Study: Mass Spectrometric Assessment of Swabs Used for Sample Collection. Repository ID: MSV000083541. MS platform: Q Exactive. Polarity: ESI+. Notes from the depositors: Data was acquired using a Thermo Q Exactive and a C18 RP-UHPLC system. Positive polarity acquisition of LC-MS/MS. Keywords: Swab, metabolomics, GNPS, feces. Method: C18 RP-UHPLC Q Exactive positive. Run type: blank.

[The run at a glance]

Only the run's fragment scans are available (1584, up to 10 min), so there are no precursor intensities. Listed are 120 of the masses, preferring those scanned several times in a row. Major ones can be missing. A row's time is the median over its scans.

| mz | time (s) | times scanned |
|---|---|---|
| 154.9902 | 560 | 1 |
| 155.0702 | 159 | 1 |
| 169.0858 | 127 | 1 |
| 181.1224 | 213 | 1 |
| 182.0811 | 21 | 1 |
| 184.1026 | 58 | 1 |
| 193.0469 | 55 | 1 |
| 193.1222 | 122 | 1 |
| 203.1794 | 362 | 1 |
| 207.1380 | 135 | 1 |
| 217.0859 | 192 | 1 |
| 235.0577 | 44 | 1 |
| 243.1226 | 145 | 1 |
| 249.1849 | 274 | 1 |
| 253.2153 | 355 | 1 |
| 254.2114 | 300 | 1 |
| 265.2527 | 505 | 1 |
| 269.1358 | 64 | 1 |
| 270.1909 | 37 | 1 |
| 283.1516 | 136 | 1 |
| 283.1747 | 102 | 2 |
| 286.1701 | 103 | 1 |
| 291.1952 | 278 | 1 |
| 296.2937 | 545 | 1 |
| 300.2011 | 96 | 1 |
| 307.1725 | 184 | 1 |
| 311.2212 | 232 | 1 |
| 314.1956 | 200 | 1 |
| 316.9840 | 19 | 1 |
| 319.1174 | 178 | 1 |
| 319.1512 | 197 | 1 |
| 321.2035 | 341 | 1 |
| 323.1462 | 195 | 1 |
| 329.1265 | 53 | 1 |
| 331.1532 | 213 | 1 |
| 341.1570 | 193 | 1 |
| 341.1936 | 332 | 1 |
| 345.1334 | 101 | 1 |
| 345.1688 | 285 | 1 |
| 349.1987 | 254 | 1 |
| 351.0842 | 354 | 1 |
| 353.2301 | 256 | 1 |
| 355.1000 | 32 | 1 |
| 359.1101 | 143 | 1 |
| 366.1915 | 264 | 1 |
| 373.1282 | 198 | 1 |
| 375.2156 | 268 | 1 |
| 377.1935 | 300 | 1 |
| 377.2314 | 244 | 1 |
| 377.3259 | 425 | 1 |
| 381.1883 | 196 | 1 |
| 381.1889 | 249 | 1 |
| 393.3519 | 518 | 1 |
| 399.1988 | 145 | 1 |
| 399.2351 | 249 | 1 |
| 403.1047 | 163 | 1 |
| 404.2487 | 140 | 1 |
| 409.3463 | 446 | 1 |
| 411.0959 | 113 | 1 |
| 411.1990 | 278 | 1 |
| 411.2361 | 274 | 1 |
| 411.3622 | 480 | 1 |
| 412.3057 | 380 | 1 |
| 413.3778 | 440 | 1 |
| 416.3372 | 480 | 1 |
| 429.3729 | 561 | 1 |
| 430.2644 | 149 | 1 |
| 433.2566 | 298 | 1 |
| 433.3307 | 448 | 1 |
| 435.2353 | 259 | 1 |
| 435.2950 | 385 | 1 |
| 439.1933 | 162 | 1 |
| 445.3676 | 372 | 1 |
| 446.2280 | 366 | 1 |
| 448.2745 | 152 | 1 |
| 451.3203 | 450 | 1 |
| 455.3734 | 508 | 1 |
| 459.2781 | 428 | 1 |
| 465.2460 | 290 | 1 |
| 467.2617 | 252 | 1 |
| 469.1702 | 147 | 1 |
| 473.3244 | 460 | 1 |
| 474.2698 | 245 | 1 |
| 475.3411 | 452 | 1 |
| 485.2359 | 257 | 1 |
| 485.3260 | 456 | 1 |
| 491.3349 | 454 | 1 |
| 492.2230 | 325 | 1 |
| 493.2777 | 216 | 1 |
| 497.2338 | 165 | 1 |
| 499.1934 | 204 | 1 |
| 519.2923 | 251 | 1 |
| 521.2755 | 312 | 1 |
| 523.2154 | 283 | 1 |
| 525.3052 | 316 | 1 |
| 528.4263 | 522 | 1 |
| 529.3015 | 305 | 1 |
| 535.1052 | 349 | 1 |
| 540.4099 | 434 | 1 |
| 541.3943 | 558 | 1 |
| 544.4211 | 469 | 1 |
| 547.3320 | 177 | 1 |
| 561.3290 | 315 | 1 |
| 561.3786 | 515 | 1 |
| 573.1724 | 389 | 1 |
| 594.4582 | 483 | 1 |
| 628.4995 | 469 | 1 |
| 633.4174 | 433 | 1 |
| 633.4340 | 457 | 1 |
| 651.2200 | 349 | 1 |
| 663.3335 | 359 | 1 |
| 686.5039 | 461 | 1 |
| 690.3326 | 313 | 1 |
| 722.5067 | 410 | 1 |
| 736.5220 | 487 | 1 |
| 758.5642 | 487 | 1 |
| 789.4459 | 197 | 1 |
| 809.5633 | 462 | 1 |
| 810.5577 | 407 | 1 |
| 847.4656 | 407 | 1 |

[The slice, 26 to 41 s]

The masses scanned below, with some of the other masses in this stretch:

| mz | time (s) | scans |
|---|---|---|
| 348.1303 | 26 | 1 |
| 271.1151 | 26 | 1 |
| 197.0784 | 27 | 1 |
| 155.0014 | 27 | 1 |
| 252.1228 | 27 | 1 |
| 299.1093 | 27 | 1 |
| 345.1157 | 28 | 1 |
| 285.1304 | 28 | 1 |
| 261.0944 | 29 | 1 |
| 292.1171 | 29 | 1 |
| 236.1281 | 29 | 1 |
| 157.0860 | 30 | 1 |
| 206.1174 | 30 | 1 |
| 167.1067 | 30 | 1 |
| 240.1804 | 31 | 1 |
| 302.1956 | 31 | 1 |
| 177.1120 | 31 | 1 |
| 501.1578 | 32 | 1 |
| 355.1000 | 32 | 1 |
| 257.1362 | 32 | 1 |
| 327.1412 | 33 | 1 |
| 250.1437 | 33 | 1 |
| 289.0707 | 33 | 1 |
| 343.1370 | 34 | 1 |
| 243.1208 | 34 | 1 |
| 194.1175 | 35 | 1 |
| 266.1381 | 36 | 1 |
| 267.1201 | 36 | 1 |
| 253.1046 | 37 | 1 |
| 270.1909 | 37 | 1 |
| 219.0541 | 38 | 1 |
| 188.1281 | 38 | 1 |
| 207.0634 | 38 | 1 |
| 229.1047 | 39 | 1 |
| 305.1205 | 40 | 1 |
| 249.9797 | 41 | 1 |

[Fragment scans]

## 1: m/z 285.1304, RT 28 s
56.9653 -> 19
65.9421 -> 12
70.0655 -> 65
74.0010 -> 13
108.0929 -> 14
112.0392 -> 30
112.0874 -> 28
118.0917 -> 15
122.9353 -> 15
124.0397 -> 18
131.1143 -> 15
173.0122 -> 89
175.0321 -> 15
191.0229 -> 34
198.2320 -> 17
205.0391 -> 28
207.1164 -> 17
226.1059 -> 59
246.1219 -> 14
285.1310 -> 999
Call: Small ions: 112.0392 C5H6NO2+, 70.0655 C4H8N+.

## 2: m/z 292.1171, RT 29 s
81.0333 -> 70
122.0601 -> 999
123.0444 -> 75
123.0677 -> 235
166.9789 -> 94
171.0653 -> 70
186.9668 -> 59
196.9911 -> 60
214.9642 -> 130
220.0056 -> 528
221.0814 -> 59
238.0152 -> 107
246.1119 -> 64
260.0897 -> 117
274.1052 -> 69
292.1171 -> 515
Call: The ion is C15H18NO5+. A better scan would help confirm this.

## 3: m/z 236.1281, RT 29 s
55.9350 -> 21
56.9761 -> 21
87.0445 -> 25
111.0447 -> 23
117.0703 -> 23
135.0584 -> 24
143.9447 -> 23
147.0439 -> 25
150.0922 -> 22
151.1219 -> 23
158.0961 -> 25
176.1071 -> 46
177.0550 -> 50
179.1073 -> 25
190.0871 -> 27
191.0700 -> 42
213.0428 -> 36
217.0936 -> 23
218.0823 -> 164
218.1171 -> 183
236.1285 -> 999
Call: The ion is C13H18NO3+.
Chance of each structure for C13H17NO3 [M+H]+: Eutylone, CCNC(CC)C(=O)c1ccc2c(c1)OCO2, p=0.11; CCNC(C)C(=O)c1ccc(C)c(C(=O)O)c1 (in silico), p=0.03; CCCNC(C)C(=O)c1ccc(C(=O)O)cc1 (in silico), p=0.03; not listed, p=0.83

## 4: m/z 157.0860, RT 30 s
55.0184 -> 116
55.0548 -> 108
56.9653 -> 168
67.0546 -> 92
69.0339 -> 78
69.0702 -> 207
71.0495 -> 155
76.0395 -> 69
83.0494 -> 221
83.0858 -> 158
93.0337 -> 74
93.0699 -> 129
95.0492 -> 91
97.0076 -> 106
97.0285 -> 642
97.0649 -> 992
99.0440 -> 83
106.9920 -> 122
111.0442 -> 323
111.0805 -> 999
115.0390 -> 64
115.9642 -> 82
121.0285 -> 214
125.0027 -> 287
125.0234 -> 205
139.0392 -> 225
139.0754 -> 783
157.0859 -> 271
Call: The ion is C8H13O3+.

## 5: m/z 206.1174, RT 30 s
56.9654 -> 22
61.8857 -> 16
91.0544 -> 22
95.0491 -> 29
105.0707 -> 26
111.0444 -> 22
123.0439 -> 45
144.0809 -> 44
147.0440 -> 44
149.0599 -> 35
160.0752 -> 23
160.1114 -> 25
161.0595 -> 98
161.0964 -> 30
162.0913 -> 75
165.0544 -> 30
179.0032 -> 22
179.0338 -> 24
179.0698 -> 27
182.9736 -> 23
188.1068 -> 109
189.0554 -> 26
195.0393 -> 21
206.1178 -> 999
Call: The ion is C12H16NO2+.

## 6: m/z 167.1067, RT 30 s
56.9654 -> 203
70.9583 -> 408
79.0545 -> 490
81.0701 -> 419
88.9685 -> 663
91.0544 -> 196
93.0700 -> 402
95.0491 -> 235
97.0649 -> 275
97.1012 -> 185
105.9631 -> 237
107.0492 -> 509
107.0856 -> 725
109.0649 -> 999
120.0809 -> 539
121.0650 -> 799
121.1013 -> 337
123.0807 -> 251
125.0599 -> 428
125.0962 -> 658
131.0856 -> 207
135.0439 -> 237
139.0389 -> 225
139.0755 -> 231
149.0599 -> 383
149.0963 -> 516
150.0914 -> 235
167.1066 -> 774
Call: Mass differences fit H2O to 149.0963, C2H2O to 125.0962, C2H6O to 121.0650, C2H4O2 to 107.0856. Small ions: 125.0962 C8H13O+, 121.0650 C8H9O+, 109.0649 C7H9O+, 107.0856 C8H11+. Tentative formulas, best first: C10H15O2+ 0.89.

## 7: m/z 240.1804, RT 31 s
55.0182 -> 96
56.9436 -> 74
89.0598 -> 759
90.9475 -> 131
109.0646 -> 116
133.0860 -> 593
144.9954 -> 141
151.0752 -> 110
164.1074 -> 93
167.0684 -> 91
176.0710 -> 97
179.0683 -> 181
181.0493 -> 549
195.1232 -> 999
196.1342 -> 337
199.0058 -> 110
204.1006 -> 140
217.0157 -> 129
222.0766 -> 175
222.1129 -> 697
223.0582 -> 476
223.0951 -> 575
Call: Mass differences fit C2H7N to 195.1232. The ion is C10H26NO5+. A better scan would help confirm this.

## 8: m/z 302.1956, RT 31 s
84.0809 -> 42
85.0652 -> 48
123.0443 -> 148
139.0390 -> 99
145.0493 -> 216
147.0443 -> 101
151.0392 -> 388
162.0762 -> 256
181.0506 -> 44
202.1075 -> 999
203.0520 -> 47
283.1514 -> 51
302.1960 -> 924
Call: Ion formula probably C15H28NO5+.
Chance of each structure for C15H27NO5 [M+H]+: CC1(C)CC(O)CC(C)(C)N1CCOC(=O)CCC(=O)O, p=0.22; CC1(C)CC(O)CC(C)(C)N1CCOC(=O)CCOC=O, p=0.08; not listed, p=0.70

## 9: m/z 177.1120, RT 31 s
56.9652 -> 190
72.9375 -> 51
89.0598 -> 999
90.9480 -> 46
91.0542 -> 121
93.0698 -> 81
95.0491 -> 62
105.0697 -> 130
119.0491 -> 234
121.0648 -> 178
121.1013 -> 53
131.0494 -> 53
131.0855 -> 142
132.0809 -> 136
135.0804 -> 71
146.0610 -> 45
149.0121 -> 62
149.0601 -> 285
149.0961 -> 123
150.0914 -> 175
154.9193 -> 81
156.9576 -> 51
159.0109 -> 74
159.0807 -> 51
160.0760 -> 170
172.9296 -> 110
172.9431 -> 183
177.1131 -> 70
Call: The ion is C8H17O4+.

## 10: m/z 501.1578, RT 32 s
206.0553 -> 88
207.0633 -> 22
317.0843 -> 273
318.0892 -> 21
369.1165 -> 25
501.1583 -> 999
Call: [M+Na]+ of C20H30O13; a weak lead is COc1cc(OC)c(OC2OC(COC3OCC(O)(CO)C3O)C(O)C(O)C2O)c(OC)c1 or something close to it. Class: Organooxygen compounds.

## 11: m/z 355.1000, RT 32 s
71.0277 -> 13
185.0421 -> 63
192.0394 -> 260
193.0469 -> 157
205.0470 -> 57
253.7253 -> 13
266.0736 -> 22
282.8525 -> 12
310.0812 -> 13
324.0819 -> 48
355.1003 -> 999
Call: Mass differences fit C6H10O5 to 193.0469. [M+Na]+ of C14H20O9; a weak lead is Leonuriside A, COc1cc(O)cc(OC)c1OC1OC(CO)C(O)C(O)C1O or something close to it.
Chance of each structure for C14H20O9 [M+Na]+: Leonuriside A, COc1cc(O)cc(OC)c1OC1OC(CO)C(O)C(O)C1O, p=0.32; Koaburaside, COc1cc(OC2OC(CO)C(O)C(O)C2O)cc(OC)c1O, p=0.16; not listed, p=0.52

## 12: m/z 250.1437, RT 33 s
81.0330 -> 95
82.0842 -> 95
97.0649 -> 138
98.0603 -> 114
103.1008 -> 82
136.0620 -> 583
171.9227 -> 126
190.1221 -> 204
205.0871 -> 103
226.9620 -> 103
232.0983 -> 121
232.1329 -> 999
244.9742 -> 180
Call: Mass differences fit H2O to 232.1329, C2H7N to 205.0871, C2H4O2 to 190.1221. Small ions: 98.0603 C5H8NO+, 97.0649 C6H9O+.

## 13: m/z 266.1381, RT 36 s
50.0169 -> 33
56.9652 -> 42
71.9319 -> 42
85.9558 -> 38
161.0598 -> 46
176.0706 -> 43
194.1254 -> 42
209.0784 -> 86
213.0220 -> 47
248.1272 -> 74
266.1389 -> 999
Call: Mass differences fit H2O to 248.1272. The ion is C14H20NO4+. A better scan would help confirm this.

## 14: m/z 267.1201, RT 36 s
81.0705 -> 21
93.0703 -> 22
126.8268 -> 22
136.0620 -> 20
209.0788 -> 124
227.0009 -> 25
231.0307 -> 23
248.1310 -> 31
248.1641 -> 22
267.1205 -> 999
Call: Ion formula probably C12H20NaO5+.

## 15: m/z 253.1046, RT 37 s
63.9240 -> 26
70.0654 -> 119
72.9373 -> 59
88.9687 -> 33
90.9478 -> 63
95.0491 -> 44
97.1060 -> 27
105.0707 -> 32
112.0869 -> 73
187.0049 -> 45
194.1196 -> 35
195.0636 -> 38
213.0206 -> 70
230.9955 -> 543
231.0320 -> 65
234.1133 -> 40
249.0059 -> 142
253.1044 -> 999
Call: Mass differences fit C2H8NO4P to 112.0869. Small ions: 112.0869 C5H10N3+, 95.0491 C6H7O+, 70.0654 C4H8N+.

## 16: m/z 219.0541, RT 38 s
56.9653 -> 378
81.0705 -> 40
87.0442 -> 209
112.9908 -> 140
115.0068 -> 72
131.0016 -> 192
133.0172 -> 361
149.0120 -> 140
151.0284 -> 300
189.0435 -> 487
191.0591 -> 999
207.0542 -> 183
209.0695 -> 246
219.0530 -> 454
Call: Reads as calcium adduct ion (CaC7H15O5+).

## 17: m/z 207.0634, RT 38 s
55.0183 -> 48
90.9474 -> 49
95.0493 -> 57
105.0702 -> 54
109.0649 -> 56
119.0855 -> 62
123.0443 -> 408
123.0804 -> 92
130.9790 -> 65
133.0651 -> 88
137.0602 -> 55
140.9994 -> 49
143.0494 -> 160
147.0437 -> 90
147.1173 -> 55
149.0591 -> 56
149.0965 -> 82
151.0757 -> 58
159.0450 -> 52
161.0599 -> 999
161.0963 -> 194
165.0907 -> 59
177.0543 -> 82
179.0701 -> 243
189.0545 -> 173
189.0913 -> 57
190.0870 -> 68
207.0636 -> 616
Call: Small ions: 151.0757 C9H11O2+, 123.0804 C8H11O+, 123.0443 C7H7O2+, 119.0855 C9H11+, 95.0493 C6H7O+.

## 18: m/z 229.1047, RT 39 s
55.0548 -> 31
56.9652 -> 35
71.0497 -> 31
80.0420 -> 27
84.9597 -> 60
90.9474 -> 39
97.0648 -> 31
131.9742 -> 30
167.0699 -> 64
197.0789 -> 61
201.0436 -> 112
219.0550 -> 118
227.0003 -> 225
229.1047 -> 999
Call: Mass differences fit CH4O to 197.0789. The ion is C9H18NaO5+. This ion alone may not settle the call.

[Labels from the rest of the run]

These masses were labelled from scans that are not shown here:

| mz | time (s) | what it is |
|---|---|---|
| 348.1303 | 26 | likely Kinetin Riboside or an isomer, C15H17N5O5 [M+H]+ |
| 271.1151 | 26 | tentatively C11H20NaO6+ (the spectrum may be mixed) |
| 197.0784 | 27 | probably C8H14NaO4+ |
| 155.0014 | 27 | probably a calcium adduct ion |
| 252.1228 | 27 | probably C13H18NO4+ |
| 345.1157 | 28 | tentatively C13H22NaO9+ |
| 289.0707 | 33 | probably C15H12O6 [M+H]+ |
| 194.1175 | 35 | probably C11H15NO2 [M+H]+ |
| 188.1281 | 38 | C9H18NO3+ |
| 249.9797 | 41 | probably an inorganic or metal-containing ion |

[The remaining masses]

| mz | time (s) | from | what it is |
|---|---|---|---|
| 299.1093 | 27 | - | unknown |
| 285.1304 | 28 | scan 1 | unknown |
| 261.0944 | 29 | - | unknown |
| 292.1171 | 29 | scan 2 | probably C15H18NO5+ |
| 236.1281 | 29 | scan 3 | C13H18NO3+ |
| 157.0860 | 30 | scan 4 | C8H13O3+ |
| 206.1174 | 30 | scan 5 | C12H16NO2+ |
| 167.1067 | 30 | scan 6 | unknown |
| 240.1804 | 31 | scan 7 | probably C10H26NO5+ |
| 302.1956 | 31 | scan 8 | tentatively C15H28NO5+ |
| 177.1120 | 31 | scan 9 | probably C8H17O4+ |
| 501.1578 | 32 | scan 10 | tentatively COc1cc(OC)c(OC2OC(COC3OCC(O)(CO)C3O)C(O)C(O)C2O)c(OC)c1 or an isomer, C20H30O13 [M+Na]+ |
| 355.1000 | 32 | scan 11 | tentatively Leonuriside A or an isomer, C14H20O9 [M+Na]+ |
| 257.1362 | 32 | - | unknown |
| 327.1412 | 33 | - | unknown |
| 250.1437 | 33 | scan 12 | unknown |
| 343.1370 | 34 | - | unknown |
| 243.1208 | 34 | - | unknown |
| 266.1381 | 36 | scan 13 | probably C14H20NO4+ |
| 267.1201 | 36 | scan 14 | tentatively C12H20NaO5+ |
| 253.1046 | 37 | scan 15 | unknown |
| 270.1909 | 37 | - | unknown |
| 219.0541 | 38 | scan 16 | probably a calcium adduct ion |
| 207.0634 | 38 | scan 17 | unknown |
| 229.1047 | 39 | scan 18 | probably C9H18NaO5+ |
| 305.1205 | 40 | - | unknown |